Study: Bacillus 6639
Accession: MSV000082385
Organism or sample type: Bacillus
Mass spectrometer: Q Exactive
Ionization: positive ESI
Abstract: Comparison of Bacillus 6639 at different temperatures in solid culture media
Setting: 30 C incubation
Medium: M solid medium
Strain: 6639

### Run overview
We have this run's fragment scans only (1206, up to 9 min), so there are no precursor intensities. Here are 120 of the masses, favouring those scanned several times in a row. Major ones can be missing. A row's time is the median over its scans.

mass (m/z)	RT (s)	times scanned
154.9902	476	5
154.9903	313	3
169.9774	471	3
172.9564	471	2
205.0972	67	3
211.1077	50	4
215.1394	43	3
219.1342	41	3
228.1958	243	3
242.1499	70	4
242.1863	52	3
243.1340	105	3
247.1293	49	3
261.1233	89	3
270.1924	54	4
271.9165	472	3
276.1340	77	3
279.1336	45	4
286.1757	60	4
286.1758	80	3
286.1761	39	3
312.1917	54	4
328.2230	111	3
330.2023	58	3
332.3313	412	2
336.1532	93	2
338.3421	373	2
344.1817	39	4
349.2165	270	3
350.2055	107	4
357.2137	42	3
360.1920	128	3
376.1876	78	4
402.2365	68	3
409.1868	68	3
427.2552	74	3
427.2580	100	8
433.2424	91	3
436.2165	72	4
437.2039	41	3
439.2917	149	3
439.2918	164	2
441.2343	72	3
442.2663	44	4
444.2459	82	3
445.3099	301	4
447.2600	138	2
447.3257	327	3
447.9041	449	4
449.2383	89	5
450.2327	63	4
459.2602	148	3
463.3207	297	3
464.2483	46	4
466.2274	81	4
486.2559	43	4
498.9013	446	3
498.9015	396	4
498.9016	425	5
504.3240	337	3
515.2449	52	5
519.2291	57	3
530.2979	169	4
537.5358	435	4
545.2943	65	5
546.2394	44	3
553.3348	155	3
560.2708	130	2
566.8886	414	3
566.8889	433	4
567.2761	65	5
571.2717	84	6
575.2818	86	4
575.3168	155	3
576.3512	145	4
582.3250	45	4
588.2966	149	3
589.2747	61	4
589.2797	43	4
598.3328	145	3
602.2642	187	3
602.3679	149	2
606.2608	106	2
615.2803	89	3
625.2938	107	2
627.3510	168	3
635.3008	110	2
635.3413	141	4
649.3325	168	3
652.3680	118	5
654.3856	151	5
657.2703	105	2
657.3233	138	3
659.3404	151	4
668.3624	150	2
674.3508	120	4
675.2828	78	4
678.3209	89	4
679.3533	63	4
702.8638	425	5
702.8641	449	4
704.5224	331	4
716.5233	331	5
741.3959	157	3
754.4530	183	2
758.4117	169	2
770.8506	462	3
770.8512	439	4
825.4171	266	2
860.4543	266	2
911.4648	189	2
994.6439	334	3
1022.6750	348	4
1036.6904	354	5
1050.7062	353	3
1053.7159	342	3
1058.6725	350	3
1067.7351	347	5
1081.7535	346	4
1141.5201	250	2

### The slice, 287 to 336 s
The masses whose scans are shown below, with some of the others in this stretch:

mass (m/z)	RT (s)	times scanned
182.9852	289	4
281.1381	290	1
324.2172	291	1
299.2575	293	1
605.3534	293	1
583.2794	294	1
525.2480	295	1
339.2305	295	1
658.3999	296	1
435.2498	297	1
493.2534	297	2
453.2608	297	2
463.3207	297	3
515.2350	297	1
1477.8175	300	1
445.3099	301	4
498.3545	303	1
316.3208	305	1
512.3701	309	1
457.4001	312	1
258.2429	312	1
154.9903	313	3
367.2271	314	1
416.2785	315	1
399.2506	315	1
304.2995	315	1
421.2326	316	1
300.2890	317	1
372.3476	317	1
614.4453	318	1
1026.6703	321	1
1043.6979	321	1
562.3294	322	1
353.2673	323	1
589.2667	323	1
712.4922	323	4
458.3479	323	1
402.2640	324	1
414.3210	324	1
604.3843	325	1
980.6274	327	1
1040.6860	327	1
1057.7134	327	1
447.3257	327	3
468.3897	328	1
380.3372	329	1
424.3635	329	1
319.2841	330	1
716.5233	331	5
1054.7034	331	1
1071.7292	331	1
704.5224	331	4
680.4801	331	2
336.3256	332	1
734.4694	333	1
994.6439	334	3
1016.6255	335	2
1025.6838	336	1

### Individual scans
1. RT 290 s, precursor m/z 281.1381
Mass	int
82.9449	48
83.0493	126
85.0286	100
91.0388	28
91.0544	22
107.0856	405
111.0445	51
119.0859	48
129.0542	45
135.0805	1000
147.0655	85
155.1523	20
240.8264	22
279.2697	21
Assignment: Ion formula C15H21O5+; adduct and structure open. Confidence 0.99.
Assigned peaks:
83.0493 C5H7O+
85.0286 C4H5O2+
107.0856 C8H11+
111.0445 C6H7O2+
119.0859 C9H11+
129.0542 C6H9O3+
135.0805 C9H11O+
147.0655 C6H11O4+
Possible structures for C15H22O6 [M+H-H2O]+ (probability):
Cc1ccc(C2OC(CO)C(O)C(C(O)CO)O2)cc1C 0.09
Cc1ccc(C2OCC(O)C(C(O)C(O)CO)O2)c(C)c1 0.05
something else 0.86

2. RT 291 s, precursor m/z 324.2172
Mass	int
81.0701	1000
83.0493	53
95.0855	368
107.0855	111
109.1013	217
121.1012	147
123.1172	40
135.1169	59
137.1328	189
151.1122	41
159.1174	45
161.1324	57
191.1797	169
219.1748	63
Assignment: Ion formula C18H30NO4+; adduct and structure open. Confidence 1.00. Likely class: Prenol lipids.
Assigned peaks:
81.0701 C6H9+
83.0493 C5H7O+
95.0855 C7H11+
107.0855 C8H11+
109.1013 C8H13+
121.1012 C9H13+
123.1172 C9H15+
135.1169 C10H15+
137.1328 C10H17+
151.1122 C10H15O+
159.1174 C12H15+
161.1324 C12H17+
191.1797 C14H23+
219.1748 C15H23O+

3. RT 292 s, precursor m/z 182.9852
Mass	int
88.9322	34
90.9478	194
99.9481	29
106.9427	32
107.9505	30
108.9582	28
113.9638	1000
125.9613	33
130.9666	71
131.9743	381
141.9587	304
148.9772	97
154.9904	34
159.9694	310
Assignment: Reads as inorganic or metal-containing ion. Confidence 0.80.

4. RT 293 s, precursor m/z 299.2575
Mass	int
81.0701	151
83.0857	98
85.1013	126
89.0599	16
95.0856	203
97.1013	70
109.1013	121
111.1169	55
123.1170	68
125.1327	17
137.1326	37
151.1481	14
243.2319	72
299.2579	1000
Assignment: Ion formula C18H35O3+; adduct and structure open. Confidence 1.00.
Assigned peaks:
81.0701 C6H9+
83.0857 C6H11+
85.1013 C6H13+
95.0856 C7H11+
97.1013 C7H13+
109.1013 C8H13+
111.1169 C8H15+
123.1170 C9H15+
125.1327 C9H17+
137.1326 C10H17+
151.1481 C11H19+
243.2319 C15H31O2+
299.2579 C18H35O3+ precursor

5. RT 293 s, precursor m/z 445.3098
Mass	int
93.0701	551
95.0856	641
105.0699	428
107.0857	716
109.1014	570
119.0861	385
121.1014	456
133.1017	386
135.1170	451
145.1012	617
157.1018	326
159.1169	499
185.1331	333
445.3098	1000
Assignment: Tentative composition C31H41O2+. Confidence 0.55.
Assigned peaks:
93.0701 C7H9+
95.0856 C7H11+
105.0699 C8H9+
107.0857 C8H11+
109.1014 C8H13+
119.0861 C9H11+
121.1014 C9H13+
133.1017 C10H13+
135.1170 C10H15+
145.1012 C11H13+
157.1018 C12H13+
159.1169 C12H15+
185.1331 C14H17+
445.3098 C31H41O2+ precursor

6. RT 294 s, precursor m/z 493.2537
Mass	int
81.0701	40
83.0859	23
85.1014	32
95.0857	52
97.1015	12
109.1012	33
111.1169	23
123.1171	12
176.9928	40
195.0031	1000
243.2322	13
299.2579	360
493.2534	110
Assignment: Lipid LPG 15:0 (C21H43O9P, [M+Na]+); chains and positions are not fixed. Confidence 0.92.
Assigned peaks:
95.0857 C7H11+
195.0031 C3H9NaO6P+
299.2579 C18H35O3+
493.2534 C21H43NaO9P+ precursor

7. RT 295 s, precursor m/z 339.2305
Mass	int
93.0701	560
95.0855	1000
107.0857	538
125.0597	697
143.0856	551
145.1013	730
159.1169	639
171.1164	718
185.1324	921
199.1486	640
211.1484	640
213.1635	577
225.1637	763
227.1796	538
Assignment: Ion formula C23H31O2+; adduct and structure open. Confidence 0.98.
Assigned peaks:
93.0701 C7H9+
95.0855 C7H11+
107.0857 C8H11+
125.0597 C7H9O2+
143.0856 C11H11+
145.1013 C11H13+
159.1169 C12H15+
171.1164 C13H15+
185.1324 C14H17+
199.1486 C15H19+
211.1484 C16H19+
213.1635 C16H21+
225.1637 C17H21+
227.1796 C17H23+

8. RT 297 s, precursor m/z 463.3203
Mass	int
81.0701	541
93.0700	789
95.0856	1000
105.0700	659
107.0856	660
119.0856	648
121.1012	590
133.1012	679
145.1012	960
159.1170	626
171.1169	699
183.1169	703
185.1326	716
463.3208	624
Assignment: Tentative composition C31H43O3+. Confidence 0.81.
Assigned peaks:
81.0701 C6H9+
93.0700 C7H9+
95.0856 C7H11+
105.0700 C8H9+
107.0856 C8H11+
119.0856 C9H11+
121.1012 C9H13+
133.1012 C10H13+
145.1012 C11H13+
159.1170 C12H15+
171.1169 C13H15+
183.1169 C14H15+
185.1326 C14H17+
463.3208 C31H43O3+ precursor

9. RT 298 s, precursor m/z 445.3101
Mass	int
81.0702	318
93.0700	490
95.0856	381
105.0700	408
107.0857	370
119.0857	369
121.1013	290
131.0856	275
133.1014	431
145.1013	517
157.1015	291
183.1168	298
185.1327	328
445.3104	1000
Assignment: Tentative composition C31H41O2+. Confidence 0.55.
Assigned peaks:
81.0702 C6H9+
93.0700 C7H9+
95.0856 C7H11+
105.0700 C8H9+
107.0857 C8H11+
119.0857 C9H11+
121.1013 C9H13+
131.0856 C10H11+
133.1014 C10H13+
145.1013 C11H13+
157.1015 C12H13+
183.1168 C14H15+
185.1327 C14H17+
445.3104 C31H41O2+ precursor

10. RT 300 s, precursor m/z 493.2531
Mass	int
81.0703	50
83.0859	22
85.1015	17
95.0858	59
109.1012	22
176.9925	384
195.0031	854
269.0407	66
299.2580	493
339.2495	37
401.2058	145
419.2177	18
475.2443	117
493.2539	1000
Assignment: Lipid LPG 15:0 (C21H43O9P, [M+Na]+); chains and positions are not fixed. Confidence 0.94.
Assigned peaks:
81.0703 C6H9+
95.0858 C7H11+
176.9925 C3H7NaO5P+
195.0031 C3H9NaO6P+
269.0407 C6H15NaO8P+
299.2580 C18H35O3+
339.2495 C18H36NaO4+
401.2058 C18H35NaO6P+
475.2443 C21H41NaO8P+
493.2539 C21H43NaO9P+ precursor

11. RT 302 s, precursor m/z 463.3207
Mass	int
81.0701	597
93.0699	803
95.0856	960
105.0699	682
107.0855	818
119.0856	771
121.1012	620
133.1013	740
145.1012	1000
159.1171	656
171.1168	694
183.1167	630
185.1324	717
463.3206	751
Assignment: Tentative composition C31H43O3+. Confidence 0.81.
Assigned peaks:
81.0701 C6H9+
93.0699 C7H9+
95.0856 C7H11+
105.0699 C8H9+
107.0855 C8H11+
119.0856 C9H11+
121.1012 C9H13+
133.1013 C10H13+
145.1012 C11H13+
159.1171 C12H15+
171.1168 C13H15+
183.1167 C14H15+
185.1324 C14H17+
463.3206 C31H43O3+ precursor

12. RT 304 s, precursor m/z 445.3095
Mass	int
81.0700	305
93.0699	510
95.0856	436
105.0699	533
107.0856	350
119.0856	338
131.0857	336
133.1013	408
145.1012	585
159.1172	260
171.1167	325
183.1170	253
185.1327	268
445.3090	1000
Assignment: Tentative composition C31H41O2+. Confidence 0.55.
Assigned peaks:
81.0700 C6H9+
93.0699 C7H9+
95.0856 C7H11+
105.0699 C8H9+
107.0856 C8H11+
119.0856 C9H11+
131.0857 C10H11+
133.1013 C10H13+
145.1012 C11H13+
159.1172 C12H15+
171.1167 C13H15+
183.1170 C14H15+
185.1327 C14H17+
445.3090 C31H41O2+ precursor

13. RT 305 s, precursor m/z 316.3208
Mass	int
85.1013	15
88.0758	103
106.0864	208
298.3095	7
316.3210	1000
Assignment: Ion formula C19H42NO2+; adduct and structure open. Confidence 1.00.
Assigned peaks:
85.1013 C6H13+
316.3210 C19H42NO2+ precursor

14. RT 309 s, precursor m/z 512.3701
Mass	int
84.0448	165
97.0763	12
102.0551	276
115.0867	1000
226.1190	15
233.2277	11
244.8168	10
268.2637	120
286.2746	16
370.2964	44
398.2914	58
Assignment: Likely formula C27H49N3O6 ([M+H]+, ion C27H50N3O6+). Confidence 0.92. Likely class: Carboxylic acids and derivatives.
Assigned peaks:
84.0448 C4H6NO+
102.0551 C4H8NO2+
115.0867 C5H11N2O+
268.2637 C17H34NO+
370.2964 C21H40NO4+
398.2914 C22H40NO5+
Possible structures for C27H49N3O6 [M+H]+ (probability):
CCCCCCCCCCCCCCC(O)CC(=O)NC(CCC(=O)O)C(=O)N1CCCC1C(N)=O (in silico) 0.06
CCCCCCCCCCCCCCC(O)CC(=O)NC(CCC(=O)O)C(=O)NC1CCCNC1=O (in silico) 0.04
something else 0.90

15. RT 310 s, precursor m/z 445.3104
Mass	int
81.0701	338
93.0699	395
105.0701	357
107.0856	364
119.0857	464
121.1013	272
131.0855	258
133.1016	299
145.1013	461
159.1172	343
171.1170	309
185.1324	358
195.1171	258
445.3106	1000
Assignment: Tentative composition C31H41O2+. Confidence 0.55.
Assigned peaks:
81.0701 C6H9+
93.0699 C7H9+
105.0701 C8H9+
107.0856 C8H11+
119.0857 C9H11+
121.1013 C9H13+
131.0855 C10H11+
133.1016 C10H13+
145.1013 C11H13+
159.1172 C12H15+
171.1170 C13H15+
185.1324 C14H17+
195.1171 C15H15+
445.3106 C31H41O2+ precursor

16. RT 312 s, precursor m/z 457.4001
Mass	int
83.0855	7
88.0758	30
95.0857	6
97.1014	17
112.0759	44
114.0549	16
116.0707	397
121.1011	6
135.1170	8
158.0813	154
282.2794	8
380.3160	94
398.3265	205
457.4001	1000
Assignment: Ion formula C26H53N2O4+; adduct and structure open. Confidence 0.99.
Assigned peaks:
88.0758 C4H10NO+
97.1014 C7H13+
112.0759 C6H10NO+
114.0549 C5H8NO2+
116.0707 C5H10NO2+
158.0813 C7H12NO3+
380.3160 C23H42NO3+
398.3265 C23H44NO4+
457.4001 C26H53N2O4+ precursor

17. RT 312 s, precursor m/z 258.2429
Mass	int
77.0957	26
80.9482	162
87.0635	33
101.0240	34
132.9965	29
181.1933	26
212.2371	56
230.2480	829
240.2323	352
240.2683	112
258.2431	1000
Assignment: Likely formula C15H31NO2 ([M+H]+, ion C15H32NO2+). Confidence 0.91.
Assigned peaks:
212.2371 C14H30N+
230.2480 C14H32NO+
240.2323 C15H30NO+
258.2431 C15H32NO2+ precursor

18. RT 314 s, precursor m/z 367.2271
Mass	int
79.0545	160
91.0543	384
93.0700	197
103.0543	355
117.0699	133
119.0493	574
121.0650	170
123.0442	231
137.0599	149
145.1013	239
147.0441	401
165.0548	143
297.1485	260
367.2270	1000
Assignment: Ion formula C24H31O3+; adduct and structure open. Confidence 0.99.
Assigned peaks:
79.0545 C6H7+
91.0543 C7H7+
93.0700 C7H9+
103.0543 C8H7+
117.0699 C9H9+
119.0493 C8H7O+
121.0650 C8H9O+
123.0442 C7H7O2+
137.0599 C8H9O2+
145.1013 C11H13+
147.0441 C9H7O2+
165.0548 C9H9O3+
297.1485 C19H21O3+
367.2270 C24H31O3+ precursor

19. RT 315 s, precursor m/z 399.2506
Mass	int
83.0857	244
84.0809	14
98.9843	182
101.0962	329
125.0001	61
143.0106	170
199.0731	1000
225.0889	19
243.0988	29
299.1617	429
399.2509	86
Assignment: Level 2: Tri(butoxyethyl)phosphate | C18H39O7P | [M+H]+ | CCCCOCCOP(=O)(OCCOCCCC)OCCOCCCC. Compound class: Organic phosphoric acids and derivatives.
Assigned peaks:
83.0857 C6H11+
98.9843 H4O4P+
101.0962 C6H13O+ (*CCOCCCC)
125.0001 C2H6O4P+
143.0106 C2H8O5P+
199.0731 C6H16O5P+
225.0889 C8H18O5P+
243.0988 C8H20O6P+
299.1617 C12H28O6P+ (*OP(=O)(OCCOCCCC)OCCOCCCC)
399.2509 C18H40O7P+ precursor

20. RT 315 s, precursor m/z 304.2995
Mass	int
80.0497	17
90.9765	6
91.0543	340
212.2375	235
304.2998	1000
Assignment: [M]+ of C21H38N: Benzododecinium, CCCCCCCCCCCC[N+](C)(C)Cc1ccccc1, or an isomer much like it. Confidence 0.97. Likely class: Benzene and substituted derivatives.
Assigned peaks:
80.0497 C5H6N+
91.0543 C7H7+
212.2375 C14H30N+
304.2998 C21H38N+ precursor

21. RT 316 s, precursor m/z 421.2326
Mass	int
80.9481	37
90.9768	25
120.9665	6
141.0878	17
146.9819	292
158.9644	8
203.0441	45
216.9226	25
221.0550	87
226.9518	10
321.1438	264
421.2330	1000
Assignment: Appears at about the same time as scan 19, and the two masses fit one molecule, C18H39O7P, as [M+H]+ there and [M+Na]+ here. That would make the ion C18H39NaO7P+.
Assigned peaks:
141.0878 C6H14NaO2+
146.9819 C2H5NaO4P+
203.0441 C6H13NaO4P+
221.0550 C6H15NaO5P+
321.1438 C12H27NaO6P+
421.2330 C18H39NaO7P+ precursor
Possible structures for C18H39O7P [M+Na]+ (probability):
Tri(butoxyethyl)phosphate, CCCCOCCOP(=O)(OCCOCCCC)OCCOCCCC 0.17
something else 0.83

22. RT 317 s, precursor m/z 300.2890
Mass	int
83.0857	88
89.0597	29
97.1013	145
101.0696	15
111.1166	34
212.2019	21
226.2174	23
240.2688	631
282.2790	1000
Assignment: Level 3: related to the [M+H]+ ion of N-(10-hydroxy-10-methylundecyl)acetamide, CC(=O)NCCCCCCCCCC(C)(C)O, with +C4H8 (+56.0626 Da). (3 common, 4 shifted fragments) So [M+H]+ of C18H37NO2.
Assigned peaks:
83.0857 C6H11+
97.1013 C7H13+
111.1166 C8H15+
212.2019 C13H26NO+
226.2174 C14H28NO+
240.2688 C16H34N+
282.2790 C18H36NO+

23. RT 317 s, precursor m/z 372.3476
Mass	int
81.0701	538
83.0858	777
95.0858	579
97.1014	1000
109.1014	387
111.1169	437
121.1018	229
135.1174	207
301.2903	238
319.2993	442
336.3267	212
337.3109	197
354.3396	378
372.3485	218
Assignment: Ion formula C22H46NO3+; adduct and structure open. Confidence 1.00.
Assigned peaks:
81.0701 C6H9+
83.0858 C6H11+
95.0858 C7H11+
97.1014 C7H13+
109.1014 C8H13+
111.1169 C8H15+
121.1018 C9H13+
135.1174 C10H15+
301.2903 C22H37+
319.2993 C22H39O+
336.3267 C22H42NO+
337.3109 C22H41O2+
372.3485 C22H46NO3+ precursor

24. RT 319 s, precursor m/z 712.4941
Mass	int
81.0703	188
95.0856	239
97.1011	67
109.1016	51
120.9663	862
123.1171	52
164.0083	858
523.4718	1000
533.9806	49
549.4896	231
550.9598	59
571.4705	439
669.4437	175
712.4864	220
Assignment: PE 34:4, C39H70NO8P, [M+H]+; phosphatidylethanolamine by its class-specific fragments.
Assigned peaks:
81.0703 C6H9+
95.0856 C7H11+
97.1011 C7H13+
109.1016 C8H13+
123.1171 C9H15+
523.4718 C33H63O4+
549.4896 C35H65O4+
571.4705 C37H63O4+
712.4864 C39H71NO8P+ precursor

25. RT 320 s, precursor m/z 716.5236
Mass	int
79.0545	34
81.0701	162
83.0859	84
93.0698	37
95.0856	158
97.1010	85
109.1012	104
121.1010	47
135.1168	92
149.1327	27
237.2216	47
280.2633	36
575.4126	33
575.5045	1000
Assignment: Lipid: PE 34:2 (C39H74NO8P, [M+H]+).
Assigned peaks:
81.0701 C6H9+
83.0859 C6H11+
95.0856 C7H11+
97.1010 C7H13+
109.1012 C8H13+
121.1010 C9H13+
135.1168 C10H15+
237.2216 C16H29O+
575.5045 C37H67O4+

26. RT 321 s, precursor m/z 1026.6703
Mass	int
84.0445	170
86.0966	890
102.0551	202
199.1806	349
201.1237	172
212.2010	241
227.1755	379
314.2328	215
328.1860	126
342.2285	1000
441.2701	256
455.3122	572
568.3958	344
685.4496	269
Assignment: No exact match. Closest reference: Surfactin A, CC(C)CCCCCCCC1CC(=O)NC(CCC(=O)O)C(=O)NC(CC(C)C)C(=O)NC(CC(C)C)C(=O)NC(C(C)C)C(=O)NC(CC(=O)O)C(=O)NC(CC(C)C)C(=O)NC(CC(C)C)C(=O)O1 ([M+H]+ 1008.6591), shifted by +18.0106 (+H2O). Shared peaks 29, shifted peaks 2. That gives C51H92N7O14+. Probably water added: a hydrated form, or a less dehydrated ion of the same compound; the site is not known. Treat the relationship as a lead only.
Assigned peaks:
84.0445 C4H6NO+
86.0966 C5H12N+
102.0551 C4H8NO2+
199.1806 C11H23N2O+
201.1237 C9H17N2O3+
212.2010 C13H26NO+
227.1755 C12H23N2O2+
314.2328 C17H32NO4+
328.1860 C15H26N3O5+

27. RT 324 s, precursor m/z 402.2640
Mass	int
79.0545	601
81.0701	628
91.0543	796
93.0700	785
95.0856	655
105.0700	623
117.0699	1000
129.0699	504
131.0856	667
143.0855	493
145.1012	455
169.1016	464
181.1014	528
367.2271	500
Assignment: Ion formula C24H36NO4+; adduct and structure open. Confidence 1.00.
Assigned peaks:
79.0545 C6H7+
81.0701 C6H9+
91.0543 C7H7+
93.0700 C7H9+
95.0856 C7H11+
105.0700 C8H9+
117.0699 C9H9+
129.0699 C10H9+
131.0856 C10H11+
143.0855 C11H11+
145.1012 C11H13+
169.1016 C13H13+
181.1014 C14H13+
367.2271 C24H31O3+

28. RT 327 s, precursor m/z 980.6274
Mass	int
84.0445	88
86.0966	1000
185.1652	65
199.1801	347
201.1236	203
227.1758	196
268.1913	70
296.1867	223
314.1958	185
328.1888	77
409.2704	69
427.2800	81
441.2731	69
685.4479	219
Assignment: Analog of Surfactin B (CC(C)CCCCCCCCC1CC(=O)NC(CCC(=O)O)C(=O)NC(CC(C)C)C(=O)NC(CC(C)C)C(=O)NC(C(C)C)C(=O)NC(CC(=O)O)C(=O)NC(CC(C)C)C(=O)NC(CC(C)C)C(=O)O1); mass difference -42.0470, -C3H6. (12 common, 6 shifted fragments) Likely C49H85N7O13, observed as [M+H]+. Reads as C3H6 fewer (shorter chain). The scaffold is a hypothesis.
Assigned peaks:
84.0445 C4H6NO+
86.0966 C5H12N+
185.1652 C10H21N2O+
199.1801 C11H23N2O+
201.1236 C9H17N2O3+
227.1758 C12H23N2O2+
268.1913 C15H26NO3+
314.1958 C16H28NO5+
328.1888 C16H22N7O+
427.2800 C22H39N2O6+

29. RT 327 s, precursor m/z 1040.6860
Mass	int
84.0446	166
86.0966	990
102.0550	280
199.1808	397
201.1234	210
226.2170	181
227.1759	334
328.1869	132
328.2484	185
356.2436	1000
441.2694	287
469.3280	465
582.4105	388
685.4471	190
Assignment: Ion formula C52H94N7O14+; adduct and structure open. Confidence 0.99. Likely class: Carboxylic acids and derivatives.
Assigned peaks:
84.0446 C4H6NO+
86.0966 C5H12N+
102.0550 C4H8NO2+
199.1808 C11H23N2O+
201.1234 C9H17N2O3+
226.2170 C14H28NO+
227.1759 C12H23N2O2+
328.1869 C15H26N3O5+
582.4105 C31H56N3O7+

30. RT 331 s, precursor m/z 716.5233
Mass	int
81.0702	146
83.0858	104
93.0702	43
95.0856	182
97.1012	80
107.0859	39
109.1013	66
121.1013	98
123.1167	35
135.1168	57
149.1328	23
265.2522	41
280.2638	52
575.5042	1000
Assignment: PE 34:2, C39H74NO8P, [M+H]+; phosphatidylethanolamine by its class-specific fragments.
Assigned peaks:
81.0702 C6H9+
83.0858 C6H11+
93.0702 C7H9+
95.0856 C7H11+
97.1012 C7H13+
109.1013 C8H13+
121.1013 C9H13+
135.1168 C10H15+
265.2522 C18H33O+
280.2638 C18H34NO+
575.5042 C37H67O4+

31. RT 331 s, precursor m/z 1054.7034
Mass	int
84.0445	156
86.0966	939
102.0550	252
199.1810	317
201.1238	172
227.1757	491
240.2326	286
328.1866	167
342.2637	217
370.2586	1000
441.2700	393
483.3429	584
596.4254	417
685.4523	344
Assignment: Ion formula C53H96N7O14+; adduct and structure open. Confidence 0.95. Likely class: Carboxylic acids and derivatives.
Assigned peaks:
84.0445 C4H6NO+
86.0966 C5H12N+
102.0550 C4H8NO2+
199.1810 C11H23N2O+
201.1238 C9H17N2O3+
227.1757 C12H23N2O2+
240.2326 C15H30NO+
328.1866 C15H26N3O5+
342.2637 C19H36NO4+
370.2586 C20H36NO5+

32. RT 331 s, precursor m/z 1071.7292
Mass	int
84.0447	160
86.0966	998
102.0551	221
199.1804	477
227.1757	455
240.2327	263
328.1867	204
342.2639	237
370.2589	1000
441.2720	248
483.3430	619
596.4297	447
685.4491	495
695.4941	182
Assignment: [M+NH4]+ of C53H95N7O14; a weak lead is CCC(C)CCCCCCCCC(O)CC(=O)NC(CCC(=O)O)C(=O)NC(CC(C)C)C(=O)NC(CC(C)C)C(=O)NC(C(=O)NC(CC(=O)O)C(=O)NC(CC(C)C)C(=O)NC(CC(C)C)C(=O)O)C(C)C or something close to it. Confidence 0.52. Likely class: Carboxylic acids and derivatives.
Assigned peaks:
84.0447 C4H6NO+
86.0966 C5H12N+
102.0551 C4H8NO2+
199.1804 C11H23N2O+
227.1757 C12H23N2O2+
240.2327 C15H30NO+
328.1867 C15H26N3O5+
342.2639 C19H36NO4+
Possible structures for C53H95N7O14 [M+NH4]+ (probability):
CCC(C)CCCCCCCCC(O)CC(=O)NC(CCC(=O)O)C(=O)NC(CC(C)C)C(=O)NC(CC(C)C)C(=O)NC(C(=O)NC(CC(=O)O)C(=O)NC(CC(C)C)C(=O)NC(CC(C)C)C(=O)O)C(C)C 0.20
CC(C)CCCCCCCCCC(O)CC(=O)NC(CCC(=O)O)C(=O)NC(CC(C)C)C(=O)NC(CC(C)C)C(=O)NC(C(=O)NC(CC(=O)O)C(=O)NC(CC(C)C)C(=O)NC(CC(C)C)C(=O)O)C(C)C 0.10
Gageostatin B, CCC(C)CC(C)CCCCCC(O)CC(=O)NC(CCC(=O)O)C(=O)NC(CC(C)C)C(=O)NC(CC(C)C)C(=O)NC(C(=O)NC(CC(=O)O)C(=O)NC(CC(C)C)C(=O)NC(CC(C)C)C(=O)O)C(C)C 0.05
something else 0.65

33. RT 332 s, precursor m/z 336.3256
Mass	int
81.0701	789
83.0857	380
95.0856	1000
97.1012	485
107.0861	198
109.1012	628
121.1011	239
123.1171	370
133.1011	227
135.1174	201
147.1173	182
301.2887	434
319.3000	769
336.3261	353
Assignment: Likely formula C22H41NO ([M+H]+, ion C22H42NO+). Confidence 0.95.
Assigned peaks:
81.0701 C6H9+
83.0857 C6H11+
95.0856 C7H11+
97.1012 C7H13+
107.0861 C8H11+
109.1012 C8H13+
121.1011 C9H13+
123.1171 C9H15+
133.1011 C10H13+
135.1174 C10H15+
147.1173 C11H15+
301.2887 C22H37+
319.3000 C22H39O+
336.3261 C22H42NO+ precursor

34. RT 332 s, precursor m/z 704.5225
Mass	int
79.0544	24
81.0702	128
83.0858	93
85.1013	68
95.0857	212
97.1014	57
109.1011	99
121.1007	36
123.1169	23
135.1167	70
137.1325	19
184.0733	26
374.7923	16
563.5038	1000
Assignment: PE 33:1, C38H74NO8P, [M+H]+; phosphatidylethanolamine by its class-specific fragments. Sum composition; the individual chains are not resolved.
Assigned peaks:
81.0702 C6H9+
83.0858 C6H11+
85.1013 C6H13+
95.0857 C7H11+
97.1014 C7H13+
109.1011 C8H13+
135.1167 C10H15+
563.5038 C36H67O4+

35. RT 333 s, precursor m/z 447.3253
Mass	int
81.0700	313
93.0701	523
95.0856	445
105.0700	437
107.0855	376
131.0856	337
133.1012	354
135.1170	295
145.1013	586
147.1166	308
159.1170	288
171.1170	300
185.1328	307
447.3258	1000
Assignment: Level 4: C31H43O2+.
Assigned peaks:
81.0700 C6H9+
93.0701 C7H9+
95.0856 C7H11+
105.0700 C8H9+
107.0855 C8H11+
131.0856 C10H11+
133.1012 C10H13+
135.1170 C10H15+
145.1013 C11H13+
147.1166 C11H15+
159.1170 C12H15+
171.1170 C13H15+
185.1328 C14H17+
447.3258 C31H43O2+ precursor

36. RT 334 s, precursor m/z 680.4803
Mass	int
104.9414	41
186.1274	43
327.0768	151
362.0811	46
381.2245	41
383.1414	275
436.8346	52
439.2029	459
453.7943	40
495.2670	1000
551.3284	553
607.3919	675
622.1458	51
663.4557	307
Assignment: [M+NH4]+ of C42H63O4P: Tris(2,4-di-tert-butylphenyl)phosphate, CC(C)(C)c1ccc(OP(=O)(Oc2ccc(C(C)(C)C)cc2C(C)(C)C)Oc2ccc(C(C)(C)C)cc2C(C)(C)C)c(C(C)(C)C)c1, or an isomer much like it. Confidence 0.91. Likely class: Organic phosphoric acids and derivatives.
Assigned peaks:
186.1274 C13H16N+
383.1414 C22H24O4P+
439.2029 C26H32O4P+
495.2670 C30H40O4P+
551.3284 C34H48O4P+
607.3919 C38H56O4P+
663.4557 C42H64O4P+
Possible structures for C42H63O4P [M+NH4]+ (probability):
Tris(2,4-di-tert-butylphenyl)phosphate, CC(C)(C)c1ccc(OP(=O)(Oc2ccc(C(C)(C)C)cc2C(C)(C)C)Oc2ccc(C(C)(C)C)cc2C(C)(C)C)c(C(C)(C)C)c1 0.42
something else 0.58

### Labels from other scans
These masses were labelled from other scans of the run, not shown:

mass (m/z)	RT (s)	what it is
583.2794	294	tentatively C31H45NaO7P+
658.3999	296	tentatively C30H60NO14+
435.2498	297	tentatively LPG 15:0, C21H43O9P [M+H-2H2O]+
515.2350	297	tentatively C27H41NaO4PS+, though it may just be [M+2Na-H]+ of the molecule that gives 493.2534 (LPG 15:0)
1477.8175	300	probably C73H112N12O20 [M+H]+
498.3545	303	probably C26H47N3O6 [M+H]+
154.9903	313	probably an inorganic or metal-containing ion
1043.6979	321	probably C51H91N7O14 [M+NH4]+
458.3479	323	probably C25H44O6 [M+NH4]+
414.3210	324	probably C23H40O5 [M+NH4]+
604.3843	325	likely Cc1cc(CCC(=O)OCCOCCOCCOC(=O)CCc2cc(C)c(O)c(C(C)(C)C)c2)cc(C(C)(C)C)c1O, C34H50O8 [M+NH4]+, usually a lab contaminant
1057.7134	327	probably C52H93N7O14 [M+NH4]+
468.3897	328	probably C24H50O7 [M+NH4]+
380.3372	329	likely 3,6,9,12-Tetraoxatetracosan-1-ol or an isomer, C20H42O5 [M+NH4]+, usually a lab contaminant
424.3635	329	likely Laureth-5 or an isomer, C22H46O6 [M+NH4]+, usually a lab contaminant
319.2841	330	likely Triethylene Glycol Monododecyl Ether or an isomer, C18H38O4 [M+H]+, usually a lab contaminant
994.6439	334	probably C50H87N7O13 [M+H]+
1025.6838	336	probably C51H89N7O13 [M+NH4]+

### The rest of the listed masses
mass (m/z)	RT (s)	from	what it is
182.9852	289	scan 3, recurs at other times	probably an inorganic or metal-containing ion (perhaps background, or a peak's tail)
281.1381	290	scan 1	C15H21O5+
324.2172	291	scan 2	C18H30NO4+
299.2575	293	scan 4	C18H35O3+
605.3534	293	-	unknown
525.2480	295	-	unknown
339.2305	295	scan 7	C23H31O2+
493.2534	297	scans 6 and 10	LPG 15:0, C21H43O9P [M+Na]+
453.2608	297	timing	probably [M+H-H2O]+ of the molecule that gives 435.2498 (tentatively LPG 15:0)
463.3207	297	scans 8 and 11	tentatively C31H43O3+
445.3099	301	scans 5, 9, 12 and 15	tentatively C31H41O2+
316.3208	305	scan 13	C19H42NO2+
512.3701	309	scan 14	probably C27H49N3O6 [M+H]+
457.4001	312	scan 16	C26H53N2O4+
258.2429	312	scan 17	probably C15H31NO2 [M+H]+
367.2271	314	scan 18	C24H31O3+
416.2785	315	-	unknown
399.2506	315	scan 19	putatively Tri(butoxyethyl)phosphate, C18H39O7P [M+H]+, usually a lab contaminant
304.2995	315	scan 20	Benzododecinium or an isomer, C21H38N [M]+, usually a lab contaminant
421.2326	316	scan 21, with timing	probably [M+Na]+ of the molecule that gives 399.2506 (putatively Tri(butoxyethyl)phosphate), usually a lab contaminant
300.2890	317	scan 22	probably C18H37NO2 [M+H]+
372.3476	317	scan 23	C22H46NO3+
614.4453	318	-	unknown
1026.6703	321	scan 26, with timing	probably [M+H]+ of the molecule that gives 1043.6979 (C51H91N7O14)
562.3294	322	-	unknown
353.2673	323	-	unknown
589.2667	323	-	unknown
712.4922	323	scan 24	PE 34:4, C39H70NO8P [M+H]+
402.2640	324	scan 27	C24H36NO4+
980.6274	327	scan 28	probably C49H85N7O13 [M+H]+
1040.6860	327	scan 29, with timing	probably [M+H]+ of the molecule that gives 1057.7134 (C52H93N7O14)
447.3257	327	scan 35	C31H43O2+
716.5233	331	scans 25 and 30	PE 34:2, C39H74NO8P [M+H]+
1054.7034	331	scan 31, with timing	probably [M+H]+ of the molecule that gives 1071.7292 (C53H95N7O14)
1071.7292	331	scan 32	tentatively CCC(C)CCCCCCCCC(O)CC(=O)NC(CCC(=O)O)C(=O)NC(CC(C)C)C(=O)NC(CC(C)C)C(=O)NC(C(=O)NC(CC(=O)O)C(=O)NC(CC(C)C)C(=O)NC(CC(C)C)C(=O)O)C(C)C or an isomer, C53H95N7O14 [M+NH4]+
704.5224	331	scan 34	PE 33:1, C38H74NO8P [M+H]+
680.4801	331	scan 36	Tris(2,4-di-tert-butylphenyl)phosphate or an isomer, C42H63O4P [M+NH4]+, usually a lab contaminant
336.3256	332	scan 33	probably C22H41NO [M+H]+
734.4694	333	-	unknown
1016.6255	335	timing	probably [M+Na]+ of the molecule that gives 994.6439 (C50H87N7O13)

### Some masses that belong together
- At 297 s, 2 masses probably come from one molecule, tentatively LPG 15:0 (C21H43O9P): 435.2498 [M+H-2H2O]+ and 453.2608 [M+H-H2O]+.
- At 315 s, 2 masses probably come from one molecule, putatively Tri(butoxyethyl)phosphate (C18H39O7P), usually a lab contaminant: 399.2506 [M+H]+ and 421.2326 [M+Na]+.
- At 321 s, 2 masses probably come from one molecule, C51H91N7O14: 1043.6979 [M+NH4]+ and 1026.6703 [M+H]+.
- At 327 s, 2 masses probably come from one molecule, C52H93N7O14: 1057.7134 [M+NH4]+ and 1040.6860 [M+H]+.
- At 331 s, 2 masses probably come from one molecule, tentatively CCC(C)CCCCCCCCC(O)CC(=O)NC(CCC(=O)O)C(=O)NC(CC(C)C)C(=O)NC(CC(C)C)C(=O)NC(C(=O)NC(CC(=O)O)C(=O)NC(CC(C)C)C(=O)NC(CC(C)C)C(=O)O)C(C)C or an isomer (C53H95N7O14): 1071.7292 [M+NH4]+ and 1054.7034 [M+H]+.
- At 334 s, 2 masses probably come from one molecule, C50H87N7O13: 994.6439 [M+H]+ and 1016.6255 [M+Na]+.